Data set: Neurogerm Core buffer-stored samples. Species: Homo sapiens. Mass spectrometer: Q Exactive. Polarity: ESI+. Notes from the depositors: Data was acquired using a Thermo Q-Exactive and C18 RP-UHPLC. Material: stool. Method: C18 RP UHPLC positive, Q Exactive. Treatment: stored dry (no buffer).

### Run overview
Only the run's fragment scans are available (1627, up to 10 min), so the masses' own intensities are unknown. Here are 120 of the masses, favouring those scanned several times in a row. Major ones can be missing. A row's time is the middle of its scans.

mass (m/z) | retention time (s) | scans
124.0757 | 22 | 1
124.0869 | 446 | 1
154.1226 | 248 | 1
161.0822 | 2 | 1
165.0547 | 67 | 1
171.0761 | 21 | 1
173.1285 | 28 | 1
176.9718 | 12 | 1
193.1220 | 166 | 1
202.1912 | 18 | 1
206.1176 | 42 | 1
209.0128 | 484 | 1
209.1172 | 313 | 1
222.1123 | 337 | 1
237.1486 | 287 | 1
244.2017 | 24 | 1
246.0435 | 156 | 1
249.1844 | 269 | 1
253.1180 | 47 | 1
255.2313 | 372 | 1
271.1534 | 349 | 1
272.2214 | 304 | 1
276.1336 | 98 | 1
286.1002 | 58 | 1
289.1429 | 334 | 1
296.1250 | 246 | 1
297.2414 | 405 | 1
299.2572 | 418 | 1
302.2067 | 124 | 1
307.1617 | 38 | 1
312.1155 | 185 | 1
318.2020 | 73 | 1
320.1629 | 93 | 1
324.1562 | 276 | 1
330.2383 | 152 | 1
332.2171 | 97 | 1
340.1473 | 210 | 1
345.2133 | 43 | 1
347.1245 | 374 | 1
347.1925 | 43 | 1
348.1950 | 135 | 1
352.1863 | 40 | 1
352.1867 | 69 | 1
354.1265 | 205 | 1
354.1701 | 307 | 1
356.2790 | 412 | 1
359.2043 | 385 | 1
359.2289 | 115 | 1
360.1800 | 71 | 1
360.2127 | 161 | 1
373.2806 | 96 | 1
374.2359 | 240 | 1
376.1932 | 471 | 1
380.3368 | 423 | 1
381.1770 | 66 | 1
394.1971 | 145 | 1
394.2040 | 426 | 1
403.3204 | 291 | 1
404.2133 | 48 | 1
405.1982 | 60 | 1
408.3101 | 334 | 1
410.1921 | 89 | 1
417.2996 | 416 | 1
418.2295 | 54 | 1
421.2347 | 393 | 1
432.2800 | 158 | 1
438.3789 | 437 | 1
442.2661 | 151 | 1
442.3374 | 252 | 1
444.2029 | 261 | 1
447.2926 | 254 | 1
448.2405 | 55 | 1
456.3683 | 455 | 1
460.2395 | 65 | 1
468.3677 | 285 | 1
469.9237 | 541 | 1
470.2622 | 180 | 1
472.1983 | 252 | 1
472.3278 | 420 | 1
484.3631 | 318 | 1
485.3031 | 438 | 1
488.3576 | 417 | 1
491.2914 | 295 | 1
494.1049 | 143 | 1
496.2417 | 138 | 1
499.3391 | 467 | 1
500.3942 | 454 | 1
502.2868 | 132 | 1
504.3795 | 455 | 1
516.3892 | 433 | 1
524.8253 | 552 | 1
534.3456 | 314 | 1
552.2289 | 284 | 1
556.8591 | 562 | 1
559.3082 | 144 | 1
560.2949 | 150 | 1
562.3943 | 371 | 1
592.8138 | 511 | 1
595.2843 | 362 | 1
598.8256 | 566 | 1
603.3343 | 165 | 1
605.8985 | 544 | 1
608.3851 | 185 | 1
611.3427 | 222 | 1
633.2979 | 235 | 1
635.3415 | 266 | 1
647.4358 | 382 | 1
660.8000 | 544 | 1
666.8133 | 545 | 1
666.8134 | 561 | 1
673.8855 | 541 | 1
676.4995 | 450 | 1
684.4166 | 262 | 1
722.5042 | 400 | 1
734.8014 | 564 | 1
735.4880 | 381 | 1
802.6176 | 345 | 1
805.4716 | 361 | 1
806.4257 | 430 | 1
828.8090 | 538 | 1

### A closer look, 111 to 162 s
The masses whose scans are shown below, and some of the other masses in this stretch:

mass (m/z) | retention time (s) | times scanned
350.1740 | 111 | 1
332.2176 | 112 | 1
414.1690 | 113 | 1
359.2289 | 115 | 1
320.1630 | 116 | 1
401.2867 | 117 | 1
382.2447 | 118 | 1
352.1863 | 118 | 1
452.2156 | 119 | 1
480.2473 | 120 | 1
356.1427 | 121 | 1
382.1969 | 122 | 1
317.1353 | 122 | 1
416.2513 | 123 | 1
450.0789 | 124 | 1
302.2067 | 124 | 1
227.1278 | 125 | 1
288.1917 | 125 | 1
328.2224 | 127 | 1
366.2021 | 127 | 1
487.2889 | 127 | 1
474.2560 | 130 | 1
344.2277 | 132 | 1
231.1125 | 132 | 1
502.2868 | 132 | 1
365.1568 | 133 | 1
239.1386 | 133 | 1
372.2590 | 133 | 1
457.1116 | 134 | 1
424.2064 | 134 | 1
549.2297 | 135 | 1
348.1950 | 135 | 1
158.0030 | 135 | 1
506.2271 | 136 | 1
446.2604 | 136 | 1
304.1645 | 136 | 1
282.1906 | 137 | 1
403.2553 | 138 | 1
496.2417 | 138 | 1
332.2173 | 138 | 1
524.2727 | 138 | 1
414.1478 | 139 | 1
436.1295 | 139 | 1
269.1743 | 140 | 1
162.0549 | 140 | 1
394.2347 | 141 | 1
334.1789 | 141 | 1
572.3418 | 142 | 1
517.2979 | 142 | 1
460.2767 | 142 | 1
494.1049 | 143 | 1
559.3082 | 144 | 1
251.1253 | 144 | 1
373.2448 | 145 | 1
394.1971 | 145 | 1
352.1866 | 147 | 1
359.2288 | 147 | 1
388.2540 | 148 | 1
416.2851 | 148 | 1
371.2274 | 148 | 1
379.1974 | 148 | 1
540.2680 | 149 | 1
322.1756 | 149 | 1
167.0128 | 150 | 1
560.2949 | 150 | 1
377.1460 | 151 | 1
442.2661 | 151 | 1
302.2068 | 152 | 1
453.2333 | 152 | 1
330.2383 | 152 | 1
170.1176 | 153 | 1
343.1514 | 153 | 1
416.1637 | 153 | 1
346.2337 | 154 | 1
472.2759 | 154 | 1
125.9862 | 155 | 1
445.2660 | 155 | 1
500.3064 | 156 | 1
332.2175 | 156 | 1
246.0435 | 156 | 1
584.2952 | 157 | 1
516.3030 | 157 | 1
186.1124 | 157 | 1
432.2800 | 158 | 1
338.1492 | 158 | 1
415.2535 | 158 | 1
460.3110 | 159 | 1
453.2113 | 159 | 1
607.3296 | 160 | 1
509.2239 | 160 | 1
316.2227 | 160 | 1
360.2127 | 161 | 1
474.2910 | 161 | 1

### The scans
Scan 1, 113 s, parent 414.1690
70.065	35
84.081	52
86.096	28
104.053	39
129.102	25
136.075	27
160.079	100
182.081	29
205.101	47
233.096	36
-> Best ion formula, uncertain: C18H28N3O6S+.
Fragment ions:
  70.065: C4H8N+
  84.081: C5H10N+
  86.096: C5H12N+
  104.053: C4H10NS+
  129.102: C6H13N2O+
  136.075: C8H10NO+
  160.079: C7H14NOS+
  182.081: C9H12NO3+
Possible structures for C18H27N3O6S [M+H]+ (probability):
  Thr-Met-Tyr, CSCCC(NC(=O)C(N)C(C)O)C(=O)NC(Cc1ccc(O)cc1)C(=O)O: 14%
  Met-Thr-Tyr, CSCCC(N)C(=O)NC(C(=O)NC(Cc1ccc(O)cc1)C(=O)O)C(C)O: 11%
  not listed: 75%

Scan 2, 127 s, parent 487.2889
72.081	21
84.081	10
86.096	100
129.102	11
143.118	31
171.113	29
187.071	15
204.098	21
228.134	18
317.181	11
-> Ion C21H39N6O7+, likely [M+H]+ of C21H38N6O7; structure open.
Fragment ions:
  72.081: C4H10N+
  84.081: C5H10N+
  86.096: C5H12N+
  129.102: C6H13N2O+
  143.118: C7H15N2O+
  171.113: C8H15N2O2+
  187.071: C7H11N2O4+
  204.098: C7H14N3O4+
  228.134: C10H18N3O3+
  317.181: C13H25N4O5+

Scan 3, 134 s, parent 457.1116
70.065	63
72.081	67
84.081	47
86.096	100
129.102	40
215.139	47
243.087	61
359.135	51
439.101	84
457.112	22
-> [M+H]+ of C17H21N4O9P; best candidate, uncertain: flavin mononucleotide, Cc1cc2nc3c(O)nc(=O)nc-3n(CC(O)C(O)C(O)COP(=O)(O)O)c2cc1C. Class: Pteridines and derivatives.
Fragment ions:
  70.065: C4H8N+
  72.081: C4H10N+
  84.081: C5H10N+
  86.096: C5H12N+
  129.102: C6H13N2O+
  359.135: C17H19N4O5+ (H3PO4 lost)
  439.101: C17H20N4O8P+ (H2O lost)
  457.112: C17H22N4O9P+ (precursor)
Possible structures for C17H21N4O9P [M+H]+ (probability):
  flavin mononucleotide, Cc1cc2nc3c(O)nc(=O)nc-3n(CC(O)C(O)C(O)COP(=O)(O)O)c2cc1C: 61%
  Cc1cc2nc3c(=O)[nH]c(=O)nc-3n(CC(O)C(OP(=O)(O)O)C(O)CO)c2cc1C: 14%
  Cc1cc2nc3c(=O)[nH]c(=O)nc-3n(CC(O)C(O)C(CO)OP(=O)(O)O)c2cc1C: 9%
  Cc1ccc2c(nc3c(=O)[nH]c(=O)nc-3n2CC(O)C(O)C(O)COP(=O)(O)O)c1C: 6%
  Cc1cc2nc3c(=O)n(P(=O)(O)O)c(=O)nc-3n(CC(O)C(O)C(O)CO)c2cc1C: 5%
  not listed: 5%

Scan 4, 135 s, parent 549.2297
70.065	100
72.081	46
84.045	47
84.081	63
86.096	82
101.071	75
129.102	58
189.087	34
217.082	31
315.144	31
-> Candidate ion formulas, none certain: C24H33N6O9+, score 0.12. Low-mass fragments fit 129.102 C6H13N2O+, 101.071 C4H9N2O+, 86.096 C5H12N+, 84.081 C5H10N+, 84.045 C4H6NO+, 72.081 C4H10N+, 70.065 C4H8N+. Commonly read as 86.096 (leucine or isoleucine immonium), 84.081 (lysine or pipecolate immonium), 84.045 (glutamate or glutamine fragment), though other structures fit.

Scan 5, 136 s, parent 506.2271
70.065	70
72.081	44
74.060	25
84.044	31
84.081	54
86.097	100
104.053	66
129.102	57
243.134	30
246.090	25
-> Ion C20H36N5O8S+, likely [M+H]+ of C20H35N5O8S; structure open. Class: Polypeptides.
Fragment ions:
  70.065: C4H8N+
  72.081: C4H10N+
  74.060: C3H8NO+
  84.044: C4H6NO+
  84.081: C5H10N+
  86.097: C5H12N+
  104.053: C4H10NS+
  129.102: C6H13N2O+
  243.134: C11H19N2O4+
Possible structures for C20H35N5O8S [M+H]+ (probability):
  CCC(C)C(NC(=O)C(CCC(=O)O)NC(=O)C(CC(N)=O)NC(=O)C(N)CCSC)C(=O)O (in silico): 9%
  CSCCC(N)C(=O)NC(CC(N)=O)C(=O)NC(CCC(=O)O)C(=O)NC(CC(C)C)C(=O)O (in silico): 6%
  not listed: 85%

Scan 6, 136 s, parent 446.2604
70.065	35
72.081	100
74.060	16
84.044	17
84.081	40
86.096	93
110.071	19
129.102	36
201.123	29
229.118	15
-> Best ion formula, uncertain: C19H36N5O7+.
Fragment ions:
  70.065: C4H8N+
  72.081: C4H10N+
  74.060: C3H8NO+
  84.044: C4H6NO+
  84.081: C5H10N+
  86.096: C5H12N+
  110.071: C5H8N3+
  129.102: C6H13N2O+
  201.123: C9H17N2O3+
  229.118: C10H17N2O4+

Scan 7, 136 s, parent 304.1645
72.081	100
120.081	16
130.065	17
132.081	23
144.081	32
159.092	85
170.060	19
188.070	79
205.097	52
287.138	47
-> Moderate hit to Val-trp, O=C(O)C(Cc1c[nH]c2ccccc12)NC(=O)C(N)C(C)C; C16H21N3O3 as [M+H]+. The formula is firmer than the structure.
Fragment ions:
  72.081: C4H10N+
  120.081: C8H10N+
  130.065: C9H8N+
  132.081: C9H10N+
  144.081: C10H10N+
  159.092: C10H11N2+
  170.060: C11H8NO+
  188.070: C11H10NO2+
  205.097: C11H13N2O2+ (C5H9NO lost)
  287.138: C16H19N2O3+ (NH3 lost)

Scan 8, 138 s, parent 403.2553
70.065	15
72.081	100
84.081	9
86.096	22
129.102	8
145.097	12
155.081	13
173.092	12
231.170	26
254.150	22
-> Ion C18H35N4O6+, likely [M+H]+ of C18H34N4O6; structure open.
Fragment ions:
  70.065: C4H8N+
  72.081: C4H10N+
  84.081: C5H10N+
  86.096: C5H12N+
  129.102: C6H13N2O+
  145.097: C6H13N2O2+
  155.081: C7H11N2O2+
  173.092: C7H13N2O3+
  231.170: C11H23N2O3+
  254.150: C12H20N3O3+
Possible structures for C18H34N4O6 [M+H]+ (probability):
  CC(C)CC(NC(=O)C(NC(=O)C(NC(=O)C(C)N)C(C)O)C(C)C)C(=O)O (in silico): 11%
  not listed: 89%

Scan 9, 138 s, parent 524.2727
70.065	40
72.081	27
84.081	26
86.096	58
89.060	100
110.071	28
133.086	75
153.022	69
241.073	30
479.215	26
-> Mass differences fit C2H7N to 479.215. Low-mass fragments fit 133.086 C6H13O3+, 110.071 C5H8N3+, 89.060 C4H9O2+, 86.096 C5H12N+, 84.081 C5H10N+, 72.081 C4H10N+, 70.065 C4H8N+. Commonly read as 133.086 (polyethylene glycol unit), 110.071 (histidine immonium), 89.060 (polyethylene glycol unit), though other structures fit.

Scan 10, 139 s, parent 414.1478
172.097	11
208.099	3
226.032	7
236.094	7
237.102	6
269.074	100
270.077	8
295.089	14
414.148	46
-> Ion C21H24N3O4S+, likely [M+H]+ of C21H23N3O4S; structure open. Class: Benzothiazepines.
Fragment ions:
  172.097: C8H14NO3+
  226.032: C13H8NOS+
  237.102: C15H13N2O+
  269.074: C15H13N2OS+
  295.089: C17H15N2OS+
  414.148: C21H24N3O4S+ (precursor)
Possible structures for C21H23N3O4S [M+H]+ (probability):
  O=C(O)COCCN1CCN(C2=Nc3ccc(O)cc3Sc3ccccc32)CC1 (in silico): 17%
  not listed: 83%

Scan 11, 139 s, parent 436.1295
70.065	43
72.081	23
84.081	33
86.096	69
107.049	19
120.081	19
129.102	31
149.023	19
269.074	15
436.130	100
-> Comes out with scan 10, and the two masses fit one molecule, C21H23N3O4S, as [M+H]+ there and [M+Na]+ here. So this ion is probably C21H23N3NaO4S+.
Fragment ions:
  70.065: C4H8N+
  72.081: C4H10N+
  84.081: C5H10N+
  86.096: C5H12N+
  107.049: C7H7O+
  120.081: C8H10N+
  129.102: C6H13N2O+
  149.023: C8H5O3+
  269.074: C15H13N2OS+
  436.130: C21H23N3NaO4S+ (precursor)

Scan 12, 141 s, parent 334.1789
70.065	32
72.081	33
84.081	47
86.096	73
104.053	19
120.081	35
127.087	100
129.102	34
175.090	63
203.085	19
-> Ion C14H28N3O4S+, likely [M+H]+ of C14H27N3O4S; structure open. Class: Carboxylic acids and derivatives.
Fragment ions:
  70.065: C4H8N+
  72.081: C4H10N+
  84.081: C5H10N+
  86.096: C5H12N+
  104.053: C4H10NS+
  120.081: C8H10N+
  127.087: C6H11N2O+
  129.102: C6H13N2O+
  175.090: C7H15N2OS+
  203.085: C8H15N2O2S+
Possible structures for C14H27N3O4S [M+H]+ (probability):
  Ala-Met-Ile, CCC(C)C(NC(=O)C(CCSC)NC(=O)C(C)N)C(=O)O: 25%
  not listed: 75%

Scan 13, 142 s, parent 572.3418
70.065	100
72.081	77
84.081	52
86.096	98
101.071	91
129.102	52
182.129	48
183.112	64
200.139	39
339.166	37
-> Ion C25H46N7O8+, likely [M+H]+ of C25H45N7O8; structure open.
Fragment ions:
  70.065: C4H8N+
  72.081: C4H10N+
  84.081: C5H10N+
  86.096: C5H12N+
  101.071: C4H9N2O+
  129.102: C6H13N2O+
  182.129: C9H16N3O+
  183.112: C9H15N2O2+
  200.139: C9H18N3O2+
  339.166: C15H23N4O5+

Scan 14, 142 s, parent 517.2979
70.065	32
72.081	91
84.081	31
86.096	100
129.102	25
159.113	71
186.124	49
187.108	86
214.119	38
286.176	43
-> Best ion formula, uncertain: C22H41N6O8+.
Fragment ions:
  70.065: C4H8N+
  72.081: C4H10N+
  84.081: C5H10N+
  86.096: C5H12N+
  129.102: C6H13N2O+
  159.113: C7H15N2O2+
  186.124: C8H16N3O2+
  187.108: C8H15N2O3+
  214.119: C9H16N3O3+
  286.176: C13H24N3O4+

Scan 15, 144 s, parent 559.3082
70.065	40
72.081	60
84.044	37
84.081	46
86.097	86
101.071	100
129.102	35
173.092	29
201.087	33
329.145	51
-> Ion C24H43N6O9+, likely [M+H]+ of C24H42N6O9; structure open.
Fragment ions:
  70.065: C4H8N+
  72.081: C4H10N+
  84.044: C4H6NO+
  84.081: C5H10N+
  86.097: C5H12N+
  101.071: C4H9N2O+
  129.102: C6H13N2O+
  173.092: C7H13N2O3+
  201.087: C8H13N2O4+
  329.145: C13H21N4O6+

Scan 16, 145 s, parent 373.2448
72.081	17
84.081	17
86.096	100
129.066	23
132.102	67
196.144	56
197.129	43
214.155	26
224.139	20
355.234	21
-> Ion C17H33N4O5+, likely [M+H]+ of C17H32N4O5; structure open.
Fragment ions:
  72.081: C4H10N+
  84.081: C5H10N+
  86.096: C5H12N+
  129.066: C5H9N2O2+
  132.102: C6H14NO2+
  196.144: C10H18N3O+
  197.129: C10H17N2O2+
  214.155: C10H20N3O2+
  224.139: C11H18N3O2+
  355.234: C17H31N4O4+ (H2O lost)
Possible structures for C17H32N4O5 [M+H]+ (probability):
  Gln-Ile-Leu, CCC(C)C(NC(=O)C(N)CCC(N)=O)C(=O)NC(CC(C)C)C(=O)O: 8%
  Gln-Leu-Ile, CCC(C)C(NC(=O)C(CC(C)C)NC(=O)C(N)CCC(N)=O)C(=O)O: 5%
  Gln-Leu-Leu, CC(C)CC(NC(=O)C(CC(C)C)NC(=O)C(N)CCC(N)=O)C(=O)O: 5%
  not listed: 82%

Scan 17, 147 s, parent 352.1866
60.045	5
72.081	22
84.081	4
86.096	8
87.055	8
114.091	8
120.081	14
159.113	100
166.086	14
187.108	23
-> Tentatively Val-Ser-Phe, CC(C)C(N)C(=O)NC(CO)C(=O)NC(Cc1ccccc1)C(=O)O or a related isomer (C17H25N3O5, [M+H]+). Class: Polypeptides.
Fragment ions:
  60.045: C2H6NO+
  72.081: C4H10N+
  86.096: C5H12N+
  87.055: C3H7N2O+
  114.091: C6H12NO+
  120.081: C8H10N+
  159.113: C7H15N2O2+
  166.086: C9H12NO2+
  187.108: C8H15N2O3+

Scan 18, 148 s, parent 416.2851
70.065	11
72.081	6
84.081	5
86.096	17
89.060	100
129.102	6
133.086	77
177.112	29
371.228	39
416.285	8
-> Ion C18H42NO9+, likely [M+NH4]+ of C18H38O9; structure open.
Fragment ions:
  89.060: C4H9O2+
  133.086: C6H13O3+
  177.112: C8H17O4+
  371.228: C16H35O9+ (C2H7N lost)
  416.285: C18H42NO9+ (precursor)
Possible structures for C18H38O9 [M+NH4]+ (probability):
  3,6,9,12,15,18,21,24-octaoxahexacosan-1-ol, CCOCCOCCOCCOCCOCCOCCOCCOCCO: 41%
  not listed: 59%

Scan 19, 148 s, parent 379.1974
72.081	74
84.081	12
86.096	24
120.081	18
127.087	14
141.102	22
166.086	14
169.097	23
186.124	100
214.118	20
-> Tentatively Asn-Val-Phe, CC(C)C(NC(=O)C(N)CC(N)=O)C(=O)NC(Cc1ccccc1)C(=O)O or a related isomer (C18H26N4O5, [M+H]+). Class: Polypeptides.
Fragment ions:
  72.081: C4H10N+
  84.081: C5H10N+
  86.096: C5H12N+
  120.081: C8H10N+
  127.087: C6H11N2O+
  141.102: C7H13N2O+
  166.086: C9H12NO2+
  169.097: C8H13N2O2+
  186.124: C8H16N3O2+
  214.118: C9H16N3O3+

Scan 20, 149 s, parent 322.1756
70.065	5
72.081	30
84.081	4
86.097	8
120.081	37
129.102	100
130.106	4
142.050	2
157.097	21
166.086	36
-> Tentatively Val-Gly-Phe, CC(C)C(N)C(=O)NCC(=O)NC(Cc1ccccc1)C(=O)O or a related isomer (C16H23N3O4, [M+H]+).
Fragment ions:
  70.065: C4H8N+
  72.081: C4H10N+
  84.081: C5H10N+
  86.097: C5H12N+
  120.081: C8H10N+
  129.102: C6H13N2O+
  157.097: C7H13N2O2+
  166.086: C9H12NO2+

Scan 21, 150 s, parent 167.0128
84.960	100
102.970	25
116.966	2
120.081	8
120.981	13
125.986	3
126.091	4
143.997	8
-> Likely inorganic or metal-containing ion.

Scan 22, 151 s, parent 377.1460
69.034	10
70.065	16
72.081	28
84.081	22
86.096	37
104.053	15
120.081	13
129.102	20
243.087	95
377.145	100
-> [M+H]+ of C17H20N4O6, probably Riboflavin, Cc1cc2nc3c(=O)[nH]c(=O)nc-3n(CC(O)C(O)C(O)CO)c2cc1C.
Fragment ions:
  69.034: C4H5O+
  70.065: C4H8N+
  72.081: C4H10N+
  84.081: C5H10N+
  86.096: C5H12N+
  120.081: C8H10N+
  129.102: C6H13N2O+
  243.087: C12H11N4O2+ (piece *n1c2nc(=O)[nH]c(=O)c-2nc2cc(C)c(C)cc21)
  377.145: C17H21N4O6+ (precursor)
Possible structures for C17H20N4O6 [M+H]+ (probability):
  Riboflavin, Cc1cc2nc3c(=O)[nH]c(=O)nc-3n(CC(O)C(O)C(O)CO)c2cc1C: 79%
  Cc1cc2nc3[nH]c(=O)n(CC(O)C(O)C(O)CO)c(=O)c3nc2cc1C: 4%
  not listed: 17%

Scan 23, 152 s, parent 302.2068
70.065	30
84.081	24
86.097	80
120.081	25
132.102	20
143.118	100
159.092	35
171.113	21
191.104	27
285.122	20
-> Ion C14H28N3O4+, likely [M+H]+ of C14H27N3O4; structure open.
Fragment ions:
  70.065: C4H8N+
  84.081: C5H10N+
  86.097: C5H12N+
  120.081: C8H10N+
  132.102: C6H14NO2+
  143.118: C7H15N2O+
  159.092: C10H11N2+
  171.113: C8H15N2O2+

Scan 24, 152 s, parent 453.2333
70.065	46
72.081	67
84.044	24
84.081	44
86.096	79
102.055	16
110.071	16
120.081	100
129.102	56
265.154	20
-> Candidate ion formulas, none certain: C21H33N4O7+, score 0.26. Low-mass fragments fit 129.102 C6H13N2O+, 120.081 C8H10N+, 110.071 C5H8N3+, 102.055 C4H8NO2+, 86.096 C5H12N+, 84.081 C5H10N+, 84.044 C4H6NO+, 72.081 C4H10N+, 70.065 C4H8N+. Commonly read as 120.081 (phenylalanine immonium), 110.071 (histidine immonium), 86.096 (leucine or isoleucine immonium), though other structures fit.

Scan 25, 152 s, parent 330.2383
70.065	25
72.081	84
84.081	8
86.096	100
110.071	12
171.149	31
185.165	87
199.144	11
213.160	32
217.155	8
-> Tentatively Val-Val-Ile, CCC(C)C(NC(=O)C(NC(=O)C(N)C(C)C)C(C)C)C(=O)O or a related isomer (C16H31N3O4, [M+H]+).
Fragment ions:
  70.065: C4H8N+
  72.081: C4H10N+
  84.081: C5H10N+
  86.096: C5H12N+
  110.071: C5H8N3+
  171.149: C9H19N2O+
  185.165: C10H21N2O+
  199.144: C10H19N2O2+
  213.160: C11H21N2O2+
  217.155: C10H21N2O3+
Possible structures for C16H31N3O4 [M+H]+ (probability):
  Val-Val-Ile, CCC(C)C(NC(=O)C(NC(=O)C(N)C(C)C)C(C)C)C(=O)O: 21%
  Val-Ile-Val, CCC(C)C(NC(=O)C(N)C(C)C)C(=O)NC(C(=O)O)C(C)C: 13%
  not listed: 66%

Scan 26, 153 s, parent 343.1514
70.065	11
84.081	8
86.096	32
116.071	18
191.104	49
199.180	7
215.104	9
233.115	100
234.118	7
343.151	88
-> Ion C16H19N6O3+, likely [M+H]+ of C16H18N6O3; structure open. A better scan would help confirm this.
Fragment ions:
  70.065: C4H8N+
  84.081: C5H10N+
  86.096: C5H12N+
  116.071: C5H10NO2+
  191.104: C8H11N6+
  215.104: C10H11N6+
  233.115: C10H13N6O+
  343.151: C16H19N6O3+ (precursor)
Possible structures for C16H18N6O3 [M+H]+ (probability):
  CC(=O)Nc1nc(NC2CC2)c2ncn(C3C=CC(C(=O)O)C3)c2n1 (in silico): 13%
  not listed: 87%

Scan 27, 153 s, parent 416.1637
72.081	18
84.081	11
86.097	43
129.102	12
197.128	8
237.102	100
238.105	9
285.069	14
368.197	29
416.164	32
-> Tentatively O=S1c2cc(O)ccc2N=C(N2CCN(CCOCCO)CC2)c2ccccc21 or a related isomer (C21H25N3O4S, [M+H]+). Class: Benzothiazepines.
Fragment ions:
  72.081: C4H10N+
  84.081: C5H10N+
  86.097: C5H12N+
  129.102: C6H13N2O+
  197.128: C10H17N2O2+
  237.102: C15H13N2O+
  285.069: C15H13N2O2S+
  368.197: C21H26N3O3+ (OS lost)
  416.164: C21H26N3O4S+ (precursor)
Possible structures for C21H25N3O4S [M+H]+ (probability):
  O=S1c2cc(O)ccc2N=C(N2CCN(CCOCCO)CC2)c2ccccc21: 29%
  O=S1c2ccccc2N=C(N2CCN(CCOCCO)CC2)c2cc(O)ccc21 (in silico): 8%
  not listed: 63%

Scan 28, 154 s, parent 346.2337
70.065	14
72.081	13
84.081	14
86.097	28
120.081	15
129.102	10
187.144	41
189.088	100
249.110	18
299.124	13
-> Best ion formula, uncertain: C16H32N3O5+.

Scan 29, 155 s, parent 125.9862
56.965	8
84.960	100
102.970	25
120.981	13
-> Reads as calcium adduct ion (CaC3H4NO2+).

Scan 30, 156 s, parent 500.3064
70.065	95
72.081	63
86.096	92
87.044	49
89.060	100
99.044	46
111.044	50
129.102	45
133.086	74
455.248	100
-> Mass differences fit C2H7N to 455.248. Low-mass fragments fit 133.086 C6H13O3+, 129.102 C6H13N2O+, 111.044 C6H7O2+, 99.044 C5H7O2+, 89.060 C4H9O2+, 87.044 C4H7O2+, 86.096 C5H12N+, 72.081 C4H10N+, 70.065 C4H8N+. Commonly read as 133.086 (polyethylene glycol unit), 89.060 (polyethylene glycol unit), 86.096 (leucine or isoleucine immonium), though other structures fit.

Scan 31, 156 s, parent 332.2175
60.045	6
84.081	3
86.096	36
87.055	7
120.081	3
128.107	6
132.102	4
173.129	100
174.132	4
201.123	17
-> Ion C15H30N3O5+, likely [M+H]+ of C15H29N3O5; structure open. Class: Carboxylic acids and derivatives.
Fragment ions:
  60.045: C2H6NO+
  86.096: C5H12N+
  87.055: C3H7N2O+
  128.107: C7H14NO+
  132.102: C6H14NO2+
  173.129: C8H17N2O2+
  201.123: C9H17N2O3+
Possible structures for C15H29N3O5 [M+H]+ (probability):
  Ser-Ile-Ile, CCC(C)C(NC(=O)C(NC(=O)C(N)CO)C(C)CC)C(=O)O: 16%
  Ser-Ile-Leu, CCC(C)C(NC(=O)C(N)CO)C(=O)NC(CC(C)C)C(=O)O: 10%
  Ser-Leu-Leu, CC(C)CC(NC(=O)C(CC(C)C)NC(=O)C(N)CO)C(=O)O: 4%
  Ser-Leu-Ile, CCC(C)C(NC(=O)C(CC(C)C)NC(=O)C(N)CO)C(=O)O: 4%
  not listed: 66%

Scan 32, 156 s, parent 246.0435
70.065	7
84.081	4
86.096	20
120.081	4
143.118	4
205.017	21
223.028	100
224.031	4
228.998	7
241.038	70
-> Low-mass fragments fit 70.065 C4H8N+.

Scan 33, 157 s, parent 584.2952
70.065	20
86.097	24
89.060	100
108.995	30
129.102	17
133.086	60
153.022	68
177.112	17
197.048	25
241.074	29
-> Low-mass fragments fit 133.086 C6H13O3+, 129.102 C6H13N2O+, 89.060 C4H9O2+, 86.097 C5H12N+, 70.065 C4H8N+. Commonly read as 133.086 (polyethylene glycol unit), 89.060 (polyethylene glycol unit), 86.097 (leucine or isoleucine immonium), though other structures fit.

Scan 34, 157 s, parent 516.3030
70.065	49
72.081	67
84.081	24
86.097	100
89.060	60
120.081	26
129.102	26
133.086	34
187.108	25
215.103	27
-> Candidate ion formulas, none certain: C23H42N5O8+, score 0.45. Low-mass fragments fit 133.086 C6H13O3+, 129.102 C6H13N2O+, 120.081 C8H10N+, 89.060 C4H9O2+, 86.097 C5H12N+, 84.081 C5H10N+, 72.081 C4H10N+, 70.065 C4H8N+. Commonly read as 133.086 (polyethylene glycol unit), 120.081 (phenylalanine immonium), 89.060 (polyethylene glycol unit), though other structures fit.

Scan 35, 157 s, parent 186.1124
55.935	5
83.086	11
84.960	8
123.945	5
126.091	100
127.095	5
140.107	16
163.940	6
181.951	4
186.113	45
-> Ion C9H16NO3+, likely [M+H]+ of C9H15NO3; structure open.
Fragment ions:
  83.086: C6H11+
  126.091: C7H12NO+ (C2H4O2 lost)
  140.107: C8H14NO+ (CH2O2 lost)
  186.113: C9H16NO3+ (precursor)

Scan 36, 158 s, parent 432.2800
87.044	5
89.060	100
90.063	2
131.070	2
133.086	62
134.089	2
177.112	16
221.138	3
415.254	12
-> [M+NH4]+ of C18H38O10, probably Nonaethylene glycol, OCCOCCOCCOCCOCCOCCOCCOCCOCCO.
Fragment ions:
  87.044: C4H7O2+
  89.060: C4H9O2+ (piece *CCOCCO)
  133.086: C6H13O3+ (piece *CCOCCOCCO)
  177.112: C8H17O4+ (piece *CCOCCOCCOCCO)
  415.254: C18H39O10+ (NH3 lost)
Possible structures for C18H38O10 [M+NH4]+ (probability):
  Nonaethylene glycol, OCCOCCOCCOCCOCCOCCOCCOCCOCCO: 88%
  not listed: 12%

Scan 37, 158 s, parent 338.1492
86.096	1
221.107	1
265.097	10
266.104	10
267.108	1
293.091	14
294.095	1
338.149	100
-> [M+H]+ of C19H19N3O3; best candidate, uncertain: Zolpidem carboxylic acid, Cc1ccc2nc(-c3ccc(C(=O)O)cc3)c(CC(=O)N(C)C)n2c1. Class: Azoles.
Fragment ions:
  86.096: C5H12N+
  221.107: C15H13N2+
  265.097: C16H13N2O2+ (C3H7NO lost)
  266.104: C16H14N2O2+•
  293.091: C17H13N2O3+ (C2H7N lost)
  338.149: C19H20N3O3+ (precursor)
Possible structures for C19H19N3O3 [M+H]+ (probability):
  Zolpidem carboxylic acid, Cc1ccc2nc(-c3ccc(C(=O)O)cc3)c(CC(=O)N(C)C)n2c1: 57%
  Cc1ccc(-c2nc3ccc(C(=O)O)cn3c2CC(=O)N(C)C)cc1: 9%
  not listed: 34%

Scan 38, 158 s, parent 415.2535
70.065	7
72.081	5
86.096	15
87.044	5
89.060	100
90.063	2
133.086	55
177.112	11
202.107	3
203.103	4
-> Comes out with scan 36, and the two masses fit one molecule, C18H38O10, as [M+NH4]+ there and [M+H]+ here. Going by this scan only: Low-mass fragments fit 133.086 C6H13O3+, 89.060 C4H9O2+, 87.044 C4H7O2+, 86.096 C5H12N+, 72.081 C4H10N+, 70.065 C4H8N+. Commonly read as 133.086 (polyethylene glycol unit), 89.060 (polyethylene glycol unit), though other structures fit.

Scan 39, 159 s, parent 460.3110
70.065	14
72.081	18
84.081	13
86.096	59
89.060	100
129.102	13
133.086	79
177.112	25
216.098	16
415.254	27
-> Best ion formula, uncertain: C20H46NO10+. Class: Organooxygen compounds.
Fragment ions:
  89.060: C4H9O2+
  133.086: C6H13O3+
  177.112: C8H17O4+
  415.254: C18H39O10+ (C2H7N lost)

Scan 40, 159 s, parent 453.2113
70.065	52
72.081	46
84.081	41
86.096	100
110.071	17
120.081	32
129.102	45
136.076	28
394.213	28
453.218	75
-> Low-mass fragments fit 136.076 C8H10NO+, 129.102 C6H13N2O+, 120.081 C8H10N+, 110.071 C5H8N3+, 86.096 C5H12N+, 84.081 C5H10N+, 72.081 C4H10N+, 70.065 C4H8N+. Commonly read as 136.076 (tyrosine immonium), 120.081 (phenylalanine immonium), 110.071 (histidine immonium), though other structures fit.

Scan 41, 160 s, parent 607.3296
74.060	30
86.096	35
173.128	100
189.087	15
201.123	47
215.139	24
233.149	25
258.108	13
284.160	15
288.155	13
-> Candidate ion formulas, none certain: C25H47N6O11+, score 0.08. Low-mass fragments fit 173.128 C8H17N2O2+, 86.096 C5H12N+, 74.060 C3H8NO+. Commonly read as 86.096 (leucine or isoleucine immonium), though other structures fit.

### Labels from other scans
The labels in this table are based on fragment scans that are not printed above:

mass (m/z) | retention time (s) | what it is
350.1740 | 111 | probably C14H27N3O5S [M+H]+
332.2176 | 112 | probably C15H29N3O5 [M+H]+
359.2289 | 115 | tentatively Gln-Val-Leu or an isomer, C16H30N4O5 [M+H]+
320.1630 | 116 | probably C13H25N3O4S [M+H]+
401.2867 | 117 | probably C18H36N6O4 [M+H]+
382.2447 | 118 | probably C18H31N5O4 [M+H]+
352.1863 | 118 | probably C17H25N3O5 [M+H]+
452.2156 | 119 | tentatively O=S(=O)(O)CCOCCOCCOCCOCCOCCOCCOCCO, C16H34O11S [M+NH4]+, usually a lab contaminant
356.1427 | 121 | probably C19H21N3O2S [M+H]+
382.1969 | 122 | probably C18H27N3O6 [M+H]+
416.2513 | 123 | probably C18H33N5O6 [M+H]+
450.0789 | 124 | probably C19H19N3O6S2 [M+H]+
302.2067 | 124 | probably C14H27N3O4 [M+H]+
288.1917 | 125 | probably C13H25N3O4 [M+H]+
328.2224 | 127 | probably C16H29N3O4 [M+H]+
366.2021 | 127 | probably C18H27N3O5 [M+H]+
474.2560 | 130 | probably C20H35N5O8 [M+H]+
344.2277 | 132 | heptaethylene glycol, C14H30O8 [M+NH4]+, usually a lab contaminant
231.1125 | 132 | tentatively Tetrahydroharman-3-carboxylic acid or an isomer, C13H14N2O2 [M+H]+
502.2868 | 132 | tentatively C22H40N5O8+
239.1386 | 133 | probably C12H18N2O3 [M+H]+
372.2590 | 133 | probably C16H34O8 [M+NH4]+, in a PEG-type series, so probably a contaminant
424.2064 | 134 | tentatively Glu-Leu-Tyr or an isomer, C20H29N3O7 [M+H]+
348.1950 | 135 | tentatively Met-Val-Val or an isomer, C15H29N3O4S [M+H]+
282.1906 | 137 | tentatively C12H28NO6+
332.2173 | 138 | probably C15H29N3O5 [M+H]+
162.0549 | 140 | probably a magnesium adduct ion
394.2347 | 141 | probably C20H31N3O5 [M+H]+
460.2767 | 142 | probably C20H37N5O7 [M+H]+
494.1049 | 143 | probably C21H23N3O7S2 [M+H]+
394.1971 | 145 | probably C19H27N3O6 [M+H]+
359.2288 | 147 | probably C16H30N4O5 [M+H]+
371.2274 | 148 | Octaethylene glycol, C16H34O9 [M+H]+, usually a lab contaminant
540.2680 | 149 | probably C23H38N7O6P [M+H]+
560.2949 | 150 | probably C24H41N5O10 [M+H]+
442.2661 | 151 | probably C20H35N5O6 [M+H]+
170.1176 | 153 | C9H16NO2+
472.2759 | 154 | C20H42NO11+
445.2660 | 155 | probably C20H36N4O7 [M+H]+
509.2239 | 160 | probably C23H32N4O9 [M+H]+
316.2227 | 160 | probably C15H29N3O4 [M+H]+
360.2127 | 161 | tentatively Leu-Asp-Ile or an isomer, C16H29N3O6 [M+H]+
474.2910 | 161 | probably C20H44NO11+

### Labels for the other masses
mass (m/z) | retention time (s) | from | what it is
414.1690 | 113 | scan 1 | tentatively C18H28N3O6S+
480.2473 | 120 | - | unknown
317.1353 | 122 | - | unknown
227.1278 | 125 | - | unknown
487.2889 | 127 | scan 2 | probably C21H38N6O7 [M+H]+
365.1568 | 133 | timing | probably [M+K]+ of the molecule that gives 344.2277 (heptaethylene glycol), usually a lab contaminant
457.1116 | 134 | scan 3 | tentatively flavin mononucleotide, C17H21N4O9P [M+H]+
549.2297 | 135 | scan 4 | unknown
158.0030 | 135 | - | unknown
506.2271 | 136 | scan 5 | probably C20H35N5O8S [M+H]+
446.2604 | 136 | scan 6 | tentatively C19H36N5O7+
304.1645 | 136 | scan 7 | tentatively Val-trp or an isomer, C16H21N3O3 [M+H]+
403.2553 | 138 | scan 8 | probably C18H34N4O6 [M+H]+
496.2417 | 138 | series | probably a PEG-type polymer or detergent, in a series 44.026 Da apart in neutral mass
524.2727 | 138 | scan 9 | unknown
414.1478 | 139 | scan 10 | probably C21H23N3O4S [M+H]+
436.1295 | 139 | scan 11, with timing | probably [M+Na]+ of the molecule that gives 414.1478 (C21H23N3O4S)
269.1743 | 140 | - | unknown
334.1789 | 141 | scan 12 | probably C14H27N3O4S [M+H]+
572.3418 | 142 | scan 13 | probably C25H45N7O8 [M+H]+
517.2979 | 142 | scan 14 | tentatively C22H41N6O8+
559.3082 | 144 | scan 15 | probably C24H42N6O9 [M+H]+
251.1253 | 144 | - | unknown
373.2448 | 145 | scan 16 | probably C17H32N4O5 [M+H]+
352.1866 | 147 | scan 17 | tentatively Val-Ser-Phe or an isomer, C17H25N3O5 [M+H]+
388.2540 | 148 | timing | probably [M+NH4]+ of the molecule that gives 371.2274 (Octaethylene glycol), usually a lab contaminant
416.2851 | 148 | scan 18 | probably C18H38O9 [M+NH4]+, in a PEG-type series, so probably a contaminant
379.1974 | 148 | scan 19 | tentatively Asn-Val-Phe or an isomer, C18H26N4O5 [M+H]+
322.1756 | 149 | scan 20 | tentatively Val-Gly-Phe or an isomer, C16H23N3O4 [M+H]+
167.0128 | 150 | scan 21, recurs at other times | probably an inorganic or metal-containing ion (perhaps background, or a peak's tail)
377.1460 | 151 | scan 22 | likely Riboflavin, C17H20N4O6 [M+H]+
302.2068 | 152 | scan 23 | probably C14H27N3O4 [M+H]+
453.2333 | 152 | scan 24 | unknown
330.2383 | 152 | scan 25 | tentatively Val-Val-Ile or an isomer, C16H31N3O4 [M+H]+
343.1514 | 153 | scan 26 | probably C16H18N6O3 [M+H]+
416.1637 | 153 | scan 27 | tentatively O=S1c2cc(O)ccc2N=C(N2CCN(CCOCCO)CC2)c2ccccc21 or an isomer, C21H25N3O4S [M+H]+
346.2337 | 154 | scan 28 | tentatively C16H32N3O5+
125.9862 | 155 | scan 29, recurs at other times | probably a calcium adduct ion (perhaps background, or a peak's tail)
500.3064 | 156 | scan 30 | unknown
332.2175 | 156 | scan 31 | probably C15H29N3O5 [M+H]+
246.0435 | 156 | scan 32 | unknown
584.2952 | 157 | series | probably a PEG-type polymer or detergent, in a series 44.026 Da apart in neutral mass
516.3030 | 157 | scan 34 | unknown
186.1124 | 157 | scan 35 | probably C9H15NO3 [M+H]+
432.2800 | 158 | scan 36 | likely Nonaethylene glycol, C18H38O10 [M+NH4]+, usually a lab contaminant
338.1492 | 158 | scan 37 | tentatively Zolpidem carboxylic acid, C19H19N3O3 [M+H]+
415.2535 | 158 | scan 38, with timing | probably [M+H]+ of the molecule that gives 432.2800 (likely Nonaethylene glycol), usually a lab contaminant
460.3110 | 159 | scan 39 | tentatively C20H46NO10+, in a PEG-type series, so probably a contaminant
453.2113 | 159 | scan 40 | unknown
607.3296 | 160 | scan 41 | unknown

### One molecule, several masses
- At 132 s, 2 masses probably come from one molecule, heptaethylene glycol (C14H30O8), usually a lab contaminant: 344.2277 [M+NH4]+ and 365.1568 [M+K]+.
- At 139 s, 2 masses probably come from one molecule, C21H23N3O4S: 414.1478 [M+H]+ and 436.1295 [M+Na]+.
- At 148 s, 2 masses probably come from one molecule, Octaethylene glycol (C16H34O9), usually a lab contaminant: 371.2274 [M+H]+ and 388.2540 [M+NH4]+.
- At 158 s, 2 masses probably come from one molecule, likely Nonaethylene glycol (C18H38O10), usually a lab contaminant: 432.2800 [M+NH4]+ and 415.2535 [M+H]+.